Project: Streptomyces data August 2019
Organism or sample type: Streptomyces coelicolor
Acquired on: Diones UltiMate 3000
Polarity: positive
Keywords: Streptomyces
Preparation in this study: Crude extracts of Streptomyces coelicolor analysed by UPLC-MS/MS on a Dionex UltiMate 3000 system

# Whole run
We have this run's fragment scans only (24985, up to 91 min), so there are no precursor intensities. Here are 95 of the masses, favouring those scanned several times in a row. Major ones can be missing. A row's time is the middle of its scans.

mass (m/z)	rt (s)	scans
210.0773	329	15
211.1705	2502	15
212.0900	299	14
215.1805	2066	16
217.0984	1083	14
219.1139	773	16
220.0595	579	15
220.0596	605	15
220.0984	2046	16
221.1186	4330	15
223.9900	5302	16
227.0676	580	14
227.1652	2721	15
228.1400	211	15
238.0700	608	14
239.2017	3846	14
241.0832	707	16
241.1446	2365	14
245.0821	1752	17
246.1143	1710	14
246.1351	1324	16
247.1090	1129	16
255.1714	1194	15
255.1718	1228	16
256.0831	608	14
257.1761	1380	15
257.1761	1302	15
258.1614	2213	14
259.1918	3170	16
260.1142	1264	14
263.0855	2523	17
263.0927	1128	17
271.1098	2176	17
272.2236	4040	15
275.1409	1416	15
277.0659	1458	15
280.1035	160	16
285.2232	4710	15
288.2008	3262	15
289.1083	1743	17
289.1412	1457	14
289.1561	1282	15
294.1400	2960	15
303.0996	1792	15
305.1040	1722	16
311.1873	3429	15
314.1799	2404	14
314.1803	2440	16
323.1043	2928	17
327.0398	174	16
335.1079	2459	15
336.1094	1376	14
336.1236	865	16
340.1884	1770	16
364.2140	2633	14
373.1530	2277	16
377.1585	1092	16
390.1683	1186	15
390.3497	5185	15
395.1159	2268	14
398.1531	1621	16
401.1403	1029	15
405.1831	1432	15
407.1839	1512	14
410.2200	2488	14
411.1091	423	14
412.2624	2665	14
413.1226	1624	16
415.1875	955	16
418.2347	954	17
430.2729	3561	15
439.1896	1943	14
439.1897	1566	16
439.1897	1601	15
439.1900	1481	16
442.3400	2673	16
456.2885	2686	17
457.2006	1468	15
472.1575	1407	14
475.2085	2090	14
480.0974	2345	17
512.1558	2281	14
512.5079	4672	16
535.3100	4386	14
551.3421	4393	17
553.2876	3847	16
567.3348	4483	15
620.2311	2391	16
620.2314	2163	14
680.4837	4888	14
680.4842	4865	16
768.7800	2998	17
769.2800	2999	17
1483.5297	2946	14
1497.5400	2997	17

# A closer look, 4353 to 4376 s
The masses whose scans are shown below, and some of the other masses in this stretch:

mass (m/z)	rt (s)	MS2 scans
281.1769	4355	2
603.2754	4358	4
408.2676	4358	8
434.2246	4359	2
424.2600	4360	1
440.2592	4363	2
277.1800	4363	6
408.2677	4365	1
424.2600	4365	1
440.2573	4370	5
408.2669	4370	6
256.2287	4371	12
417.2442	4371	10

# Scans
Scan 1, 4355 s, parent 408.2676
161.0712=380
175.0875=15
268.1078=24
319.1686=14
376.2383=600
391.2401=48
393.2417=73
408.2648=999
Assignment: Tentative composition C25H34N3O2+.
Peak assignments:
161.0712 C9H9N2O+
268.1078 C15H14N3O2+
376.2383 C24H30N3O+ (CH4O lost)
391.2401 C25H31N2O2+ (NH3 lost)
393.2417 C24H31N3O2+•
408.2648 C25H34N3O2+ precursor

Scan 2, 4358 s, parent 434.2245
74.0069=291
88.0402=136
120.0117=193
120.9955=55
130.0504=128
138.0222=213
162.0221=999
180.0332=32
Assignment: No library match. Formula: undetermined. Fragments with one fitting formula: 130.0504 C5H8NO3+, 88.0402 C3H6NO2+.

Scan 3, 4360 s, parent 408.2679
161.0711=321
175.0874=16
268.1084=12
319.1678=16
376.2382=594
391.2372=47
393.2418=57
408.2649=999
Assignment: Likely formula C25H33N3O2 ([M+H]+, ion C25H34N3O2+).
Possible structures for C25H33N3O2 [M+H]+ (probability):
Premarineosin A, COC1=CC(c2ccc[nH]2)=NC12OC(C)CC1CCCCCCCc3ccc([nH]3)C12 (0.21)
COC1=CC(c2ccc[nH]2)=NC1=Cc1ccc(CCCCCCCCCC(C)=O)[nH]1 (0.06)
CCCCC1CCCCC(O)Cc2cc1c(C=C1N=C(c3ccc[nH]3)C=C1OC)[nH]2 (in silico) (0.03)
not listed (0.70)
Peak assignments:
161.0711 C9H9N2O+
376.2382 C24H30N3O+ (CH4O lost)
391.2372 C25H31N2O2+ (NH3 lost)
408.2649 C25H34N3O2+ precursor

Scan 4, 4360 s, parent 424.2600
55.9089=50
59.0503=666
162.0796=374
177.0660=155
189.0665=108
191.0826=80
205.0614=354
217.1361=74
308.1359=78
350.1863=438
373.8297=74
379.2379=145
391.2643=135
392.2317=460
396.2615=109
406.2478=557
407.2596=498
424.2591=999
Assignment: Likely formula C25H33N3O3 ([M+H]+, ion C25H34N3O3+).
Peak assignments:
59.0503 C3H7O+
162.0796 C9H10N2O+•
177.0660 C9H9N2O2+
189.0665 C10H9N2O2+
191.0826 C10H11N2O2+
205.0614 C10H9N2O3+
350.1863 C21H24N3O2+ (C4H10O lost)
379.2379 C24H31N2O2+ (CH3NO lost)
406.2478 C25H32N3O2+ (H2O lost)
407.2596 C25H33N3O2+•
424.2591 C25H34N3O3+ precursor

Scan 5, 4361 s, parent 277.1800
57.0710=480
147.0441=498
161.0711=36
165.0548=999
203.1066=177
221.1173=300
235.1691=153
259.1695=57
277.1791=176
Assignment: Likely 3,5-Di-tert-butyl-4-hydroxycinnamic acid, (E)-, CC(C)(C)c1cc(C=CC(=O)O)cc(C(C)(C)C)c1O (C17H24O3, [M+H]+).
Possible structures for C17H24O3 [M+H]+ (probability):
3,5-Di-tert-butyl-4-hydroxycinnamic acid, (E)-, CC(C)(C)c1cc(C=CC(=O)O)cc(C(C)(C)C)c1O (0.71)
6,8-ditert-butyl-2-hydroxy-2,3-dihydrochromen-4-one, CC(C)(C)c1cc2c(c(C(C)(C)C)c1)OC(O)CC2=O (0.04)
not listed (0.25)
Peak assignments:
57.0710 C4H9+
147.0441 C9H7O2+ coumaroyl acylium
165.0548 C9H9O3+
203.1066 C13H15O2+ (C4H10O lost)
221.1173 C13H17O3+ (C4H8 lost)
235.1691 C15H23O2+ (C2H2O lost)
259.1695 C17H23O2+ (H2O lost)
277.1791 C17H25O3+ precursor

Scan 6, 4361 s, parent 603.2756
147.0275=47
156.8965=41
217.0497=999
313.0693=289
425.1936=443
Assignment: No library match. Formula candidates: C37H40NaO6+ 0.10.

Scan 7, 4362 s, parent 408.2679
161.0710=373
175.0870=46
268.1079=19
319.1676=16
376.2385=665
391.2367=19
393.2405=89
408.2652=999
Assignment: Likely formula C25H33N3O2 ([M+H]+, ion C25H34N3O2+).
Possible structures for C25H33N3O2 [M+H]+ (probability):
Premarineosin A, COC1=CC(c2ccc[nH]2)=NC12OC(C)CC1CCCCCCCc3ccc([nH]3)C12 (0.21)
COC1=CC(c2ccc[nH]2)=NC1=Cc1ccc(CCCCCCCCCC(C)=O)[nH]1 (0.06)
CCCCC1CCCCC(O)Cc2cc1c(C=C1N=C(c3ccc[nH]3)C=C1OC)[nH]2 (in silico) (0.03)
not listed (0.70)
Peak assignments:
161.0710 C9H9N2O+
175.0870 C10H11N2O+
376.2385 C24H30N3O+ (CH4O lost)
393.2405 C24H31N3O2+•
408.2652 C25H34N3O2+ precursor

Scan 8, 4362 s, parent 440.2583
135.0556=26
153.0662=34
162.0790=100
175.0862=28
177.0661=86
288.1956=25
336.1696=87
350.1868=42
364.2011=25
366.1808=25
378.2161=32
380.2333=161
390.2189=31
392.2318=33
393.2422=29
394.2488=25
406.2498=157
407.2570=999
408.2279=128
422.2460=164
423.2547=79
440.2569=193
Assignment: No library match. Formula candidates: C25H34N3O4+ 0.41. Precursor loses H2O to 422.2460.

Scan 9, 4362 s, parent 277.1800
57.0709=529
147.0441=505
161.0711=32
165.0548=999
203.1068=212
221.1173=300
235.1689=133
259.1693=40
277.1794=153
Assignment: Likely 3,5-Di-tert-butyl-4-hydroxycinnamic acid, (E)-, CC(C)(C)c1cc(C=CC(=O)O)cc(C(C)(C)C)c1O (C17H24O3, [M+H]+). Likely class: Cinnamic acids and derivatives.
Possible structures for C17H24O3 [M+H]+ (probability):
3,5-Di-tert-butyl-4-hydroxycinnamic acid, (E)-, CC(C)(C)c1cc(C=CC(=O)O)cc(C(C)(C)C)c1O (0.71)
6,8-ditert-butyl-2-hydroxy-2,3-dihydrochromen-4-one, CC(C)(C)c1cc2c(c(C(C)(C)C)c1)OC(O)CC2=O (0.04)
not listed (0.25)
Peak assignments:
57.0709 C4H9+
147.0441 C9H7O2+ coumaroyl acylium
165.0548 C9H9O3+
203.1068 C13H15O2+ (C4H10O lost)
221.1173 C13H17O3+ (C4H8 lost)
235.1689 C15H23O2+ (C2H2O lost)
259.1693 C17H23O2+ (H2O lost)
277.1794 C17H25O3+ precursor

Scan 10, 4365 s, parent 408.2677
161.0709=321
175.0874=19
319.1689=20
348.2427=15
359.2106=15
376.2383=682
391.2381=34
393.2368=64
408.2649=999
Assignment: Likely formula C25H33N3O2 ([M+H]+, ion C25H34N3O2+).
Possible structures for C25H33N3O2 [M+H]+ (probability):
Premarineosin A, COC1=CC(c2ccc[nH]2)=NC12OC(C)CC1CCCCCCCc3ccc([nH]3)C12 (0.21)
COC1=CC(c2ccc[nH]2)=NC1=Cc1ccc(CCCCCCCCCC(C)=O)[nH]1 (0.06)
CCCCC1CCCCC(O)Cc2cc1c(C=C1N=C(c3ccc[nH]3)C=C1OC)[nH]2 (in silico) (0.03)
not listed (0.70)
Peak assignments:
161.0709 C9H9N2O+
376.2383 C24H30N3O+ (CH4O lost)
391.2381 C25H31N2O2+ (NH3 lost)
408.2649 C25H34N3O2+ precursor

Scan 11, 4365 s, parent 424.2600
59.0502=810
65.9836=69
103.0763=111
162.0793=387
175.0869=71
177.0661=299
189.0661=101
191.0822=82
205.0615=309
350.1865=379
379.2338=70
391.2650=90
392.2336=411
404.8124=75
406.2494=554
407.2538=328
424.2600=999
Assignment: Likely formula C25H33N3O3 ([M+H]+, ion C25H34N3O3+).
Peak assignments:
59.0502 C3H7O+
103.0763 C5H11O2+
162.0793 C9H10N2O+•
175.0869 C10H11N2O+
177.0661 C9H9N2O2+
189.0661 C10H9N2O2+
191.0822 C10H11N2O2+
205.0615 C10H9N2O3+
350.1865 C21H24N3O2+ (C4H10O lost)
392.2336 C24H30N3O2+ (CH4O lost)
406.2494 C25H32N3O2+ (H2O lost)
424.2600 C25H34N3O3+ precursor

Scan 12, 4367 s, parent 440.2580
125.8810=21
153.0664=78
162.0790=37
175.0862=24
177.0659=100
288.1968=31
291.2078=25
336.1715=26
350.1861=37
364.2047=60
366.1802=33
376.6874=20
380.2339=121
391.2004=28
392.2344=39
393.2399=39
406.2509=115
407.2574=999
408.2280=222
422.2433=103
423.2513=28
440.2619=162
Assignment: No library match. Formula candidates: C25H34N3O4+ 0.10. Precursor loses C2H4O2 to 380.2339. Fragments with one fitting formula: 153.0664 C7H9N2O2+.

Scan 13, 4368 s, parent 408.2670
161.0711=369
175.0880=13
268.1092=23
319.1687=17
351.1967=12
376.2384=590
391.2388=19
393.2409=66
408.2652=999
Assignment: Likely formula C25H33N3O2 ([M+H]+, ion C25H34N3O2+). This scan alone may not settle the call.
Possible structures for C25H33N3O2 [M+H]+ (probability):
Premarineosin A, COC1=CC(c2ccc[nH]2)=NC12OC(C)CC1CCCCCCCc3ccc([nH]3)C12 (0.27)
COC1=CC(c2ccc[nH]2)=NC1=Cc1ccc(CCCCCCCCCC(C)=O)[nH]1 (0.05)
not listed (0.68)
Peak assignments:
161.0711 C9H9N2O+
376.2384 C24H30N3O+ (CH4O lost)
393.2409 C24H31N3O2+•
408.2652 C25H34N3O2+ precursor

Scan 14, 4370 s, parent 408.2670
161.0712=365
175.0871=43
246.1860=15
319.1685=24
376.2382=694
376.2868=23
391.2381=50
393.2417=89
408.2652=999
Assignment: Likely formula C25H33N3O2 ([M+H]+, ion C25H34N3O2+). This scan alone may not settle the call.
Possible structures for C25H33N3O2 [M+H]+ (probability):
Premarineosin A, COC1=CC(c2ccc[nH]2)=NC12OC(C)CC1CCCCCCCc3ccc([nH]3)C12 (0.27)
COC1=CC(c2ccc[nH]2)=NC1=Cc1ccc(CCCCCCCCCC(C)=O)[nH]1 (0.05)
not listed (0.68)
Peak assignments:
161.0712 C9H9N2O+
175.0871 C10H11N2O+
376.2382 C24H30N3O+ (CH4O lost)
391.2381 C25H31N2O2+ (NH3 lost)
393.2417 C24H31N3O2+•
408.2652 C25H34N3O2+ precursor

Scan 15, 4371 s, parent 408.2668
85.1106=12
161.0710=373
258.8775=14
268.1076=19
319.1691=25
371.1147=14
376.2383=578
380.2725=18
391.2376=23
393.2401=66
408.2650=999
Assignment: Likely formula C25H33N3O2 ([M+H]+, ion C25H34N3O2+). This scan alone may not settle the call.
Possible structures for C25H33N3O2 [M+H]+ (probability):
Premarineosin A, COC1=CC(c2ccc[nH]2)=NC12OC(C)CC1CCCCCCCc3ccc([nH]3)C12 (0.27)
COC1=CC(c2ccc[nH]2)=NC1=Cc1ccc(CCCCCCCCCC(C)=O)[nH]1 (0.05)
not listed (0.68)
Peak assignments:
161.0710 C9H9N2O+
319.1691 C22H23O2+ (C3H11N3 lost)
376.2383 C24H30N3O+ (CH4O lost)
393.2401 C24H31N3O2+•
408.2650 C25H34N3O2+ precursor

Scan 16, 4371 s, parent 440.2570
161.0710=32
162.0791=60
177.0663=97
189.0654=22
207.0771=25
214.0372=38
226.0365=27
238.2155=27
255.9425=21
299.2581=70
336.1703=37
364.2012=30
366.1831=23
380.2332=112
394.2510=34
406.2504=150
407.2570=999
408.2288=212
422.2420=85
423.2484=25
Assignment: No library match. Formula: undetermined. Precursor loses CH4O to 408.2288, C2H4O2 to 380.2332.

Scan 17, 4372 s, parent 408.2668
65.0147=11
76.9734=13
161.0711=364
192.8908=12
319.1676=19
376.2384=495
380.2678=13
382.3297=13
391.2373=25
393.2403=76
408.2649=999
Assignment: Likely formula C25H33N3O2 ([M+H]+, ion C25H34N3O2+). This scan alone may not settle the call.
Possible structures for C25H33N3O2 [M+H]+ (probability):
Premarineosin A, COC1=CC(c2ccc[nH]2)=NC12OC(C)CC1CCCCCCCc3ccc([nH]3)C12 (0.27)
COC1=CC(c2ccc[nH]2)=NC1=Cc1ccc(CCCCCCCCCC(C)=O)[nH]1 (0.05)
not listed (0.68)
Peak assignments:
161.0711 C9H9N2O+
376.2384 C24H30N3O+ (CH4O lost)
391.2373 C25H31N2O2+ (NH3 lost)
393.2403 C24H31N3O2+•
408.2649 C25H34N3O2+ precursor

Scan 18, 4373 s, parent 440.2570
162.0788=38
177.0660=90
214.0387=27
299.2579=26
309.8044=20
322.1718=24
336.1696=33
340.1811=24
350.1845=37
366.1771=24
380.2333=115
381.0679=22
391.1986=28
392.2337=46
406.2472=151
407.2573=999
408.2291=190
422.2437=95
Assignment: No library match. Formula: undetermined. Precursor loses CH4O to 408.2291, C2H4O2 to 380.2333.

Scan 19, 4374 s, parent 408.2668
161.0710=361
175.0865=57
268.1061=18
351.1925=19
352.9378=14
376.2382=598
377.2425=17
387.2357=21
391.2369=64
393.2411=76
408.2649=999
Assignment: Likely formula C25H33N3O2 ([M+H]+, ion C25H34N3O2+). This scan alone may not settle the call.
Possible structures for C25H33N3O2 [M+H]+ (probability):
Premarineosin A, COC1=CC(c2ccc[nH]2)=NC12OC(C)CC1CCCCCCCc3ccc([nH]3)C12 (0.27)
COC1=CC(c2ccc[nH]2)=NC1=Cc1ccc(CCCCCCCCCC(C)=O)[nH]1 (0.05)
not listed (0.68)
Peak assignments:
161.0710 C9H9N2O+
175.0865 C10H11N2O+
376.2382 C24H30N3O+ (CH4O lost)
391.2369 C25H31N2O2+ (NH3 lost)
393.2411 C24H31N3O2+•
408.2649 C25H34N3O2+ precursor

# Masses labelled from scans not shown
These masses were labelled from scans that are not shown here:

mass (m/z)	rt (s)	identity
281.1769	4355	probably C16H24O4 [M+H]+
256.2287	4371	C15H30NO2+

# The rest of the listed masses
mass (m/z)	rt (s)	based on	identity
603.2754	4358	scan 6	unlabelled
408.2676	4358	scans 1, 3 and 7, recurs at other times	probably C25H33N3O2 [M+H]+ (perhaps background, or a peak's tail)
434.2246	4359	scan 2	unlabelled
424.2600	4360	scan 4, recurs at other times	probably C25H33N3O3 [M+H]+ (perhaps background, or a peak's tail)
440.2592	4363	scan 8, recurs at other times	unlabelled (perhaps background, or a peak's tail)
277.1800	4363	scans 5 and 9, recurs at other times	likely 3,5-Di-tert-butyl-4-hydroxycinnamic acid, (E)-, C17H24O3 [M+H]+, usually a lab contaminant (perhaps background, or a peak's tail)
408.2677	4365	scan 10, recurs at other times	probably C25H33N3O2 [M+H]+ (perhaps background, or a peak's tail)
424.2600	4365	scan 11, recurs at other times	probably C25H33N3O3 [M+H]+ (perhaps background, or a peak's tail)
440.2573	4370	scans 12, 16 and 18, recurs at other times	unlabelled (perhaps background, or a peak's tail)
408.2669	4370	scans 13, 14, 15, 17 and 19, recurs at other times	probably C25H33N3O2 [M+H]+ (perhaps background, or a peak's tail)
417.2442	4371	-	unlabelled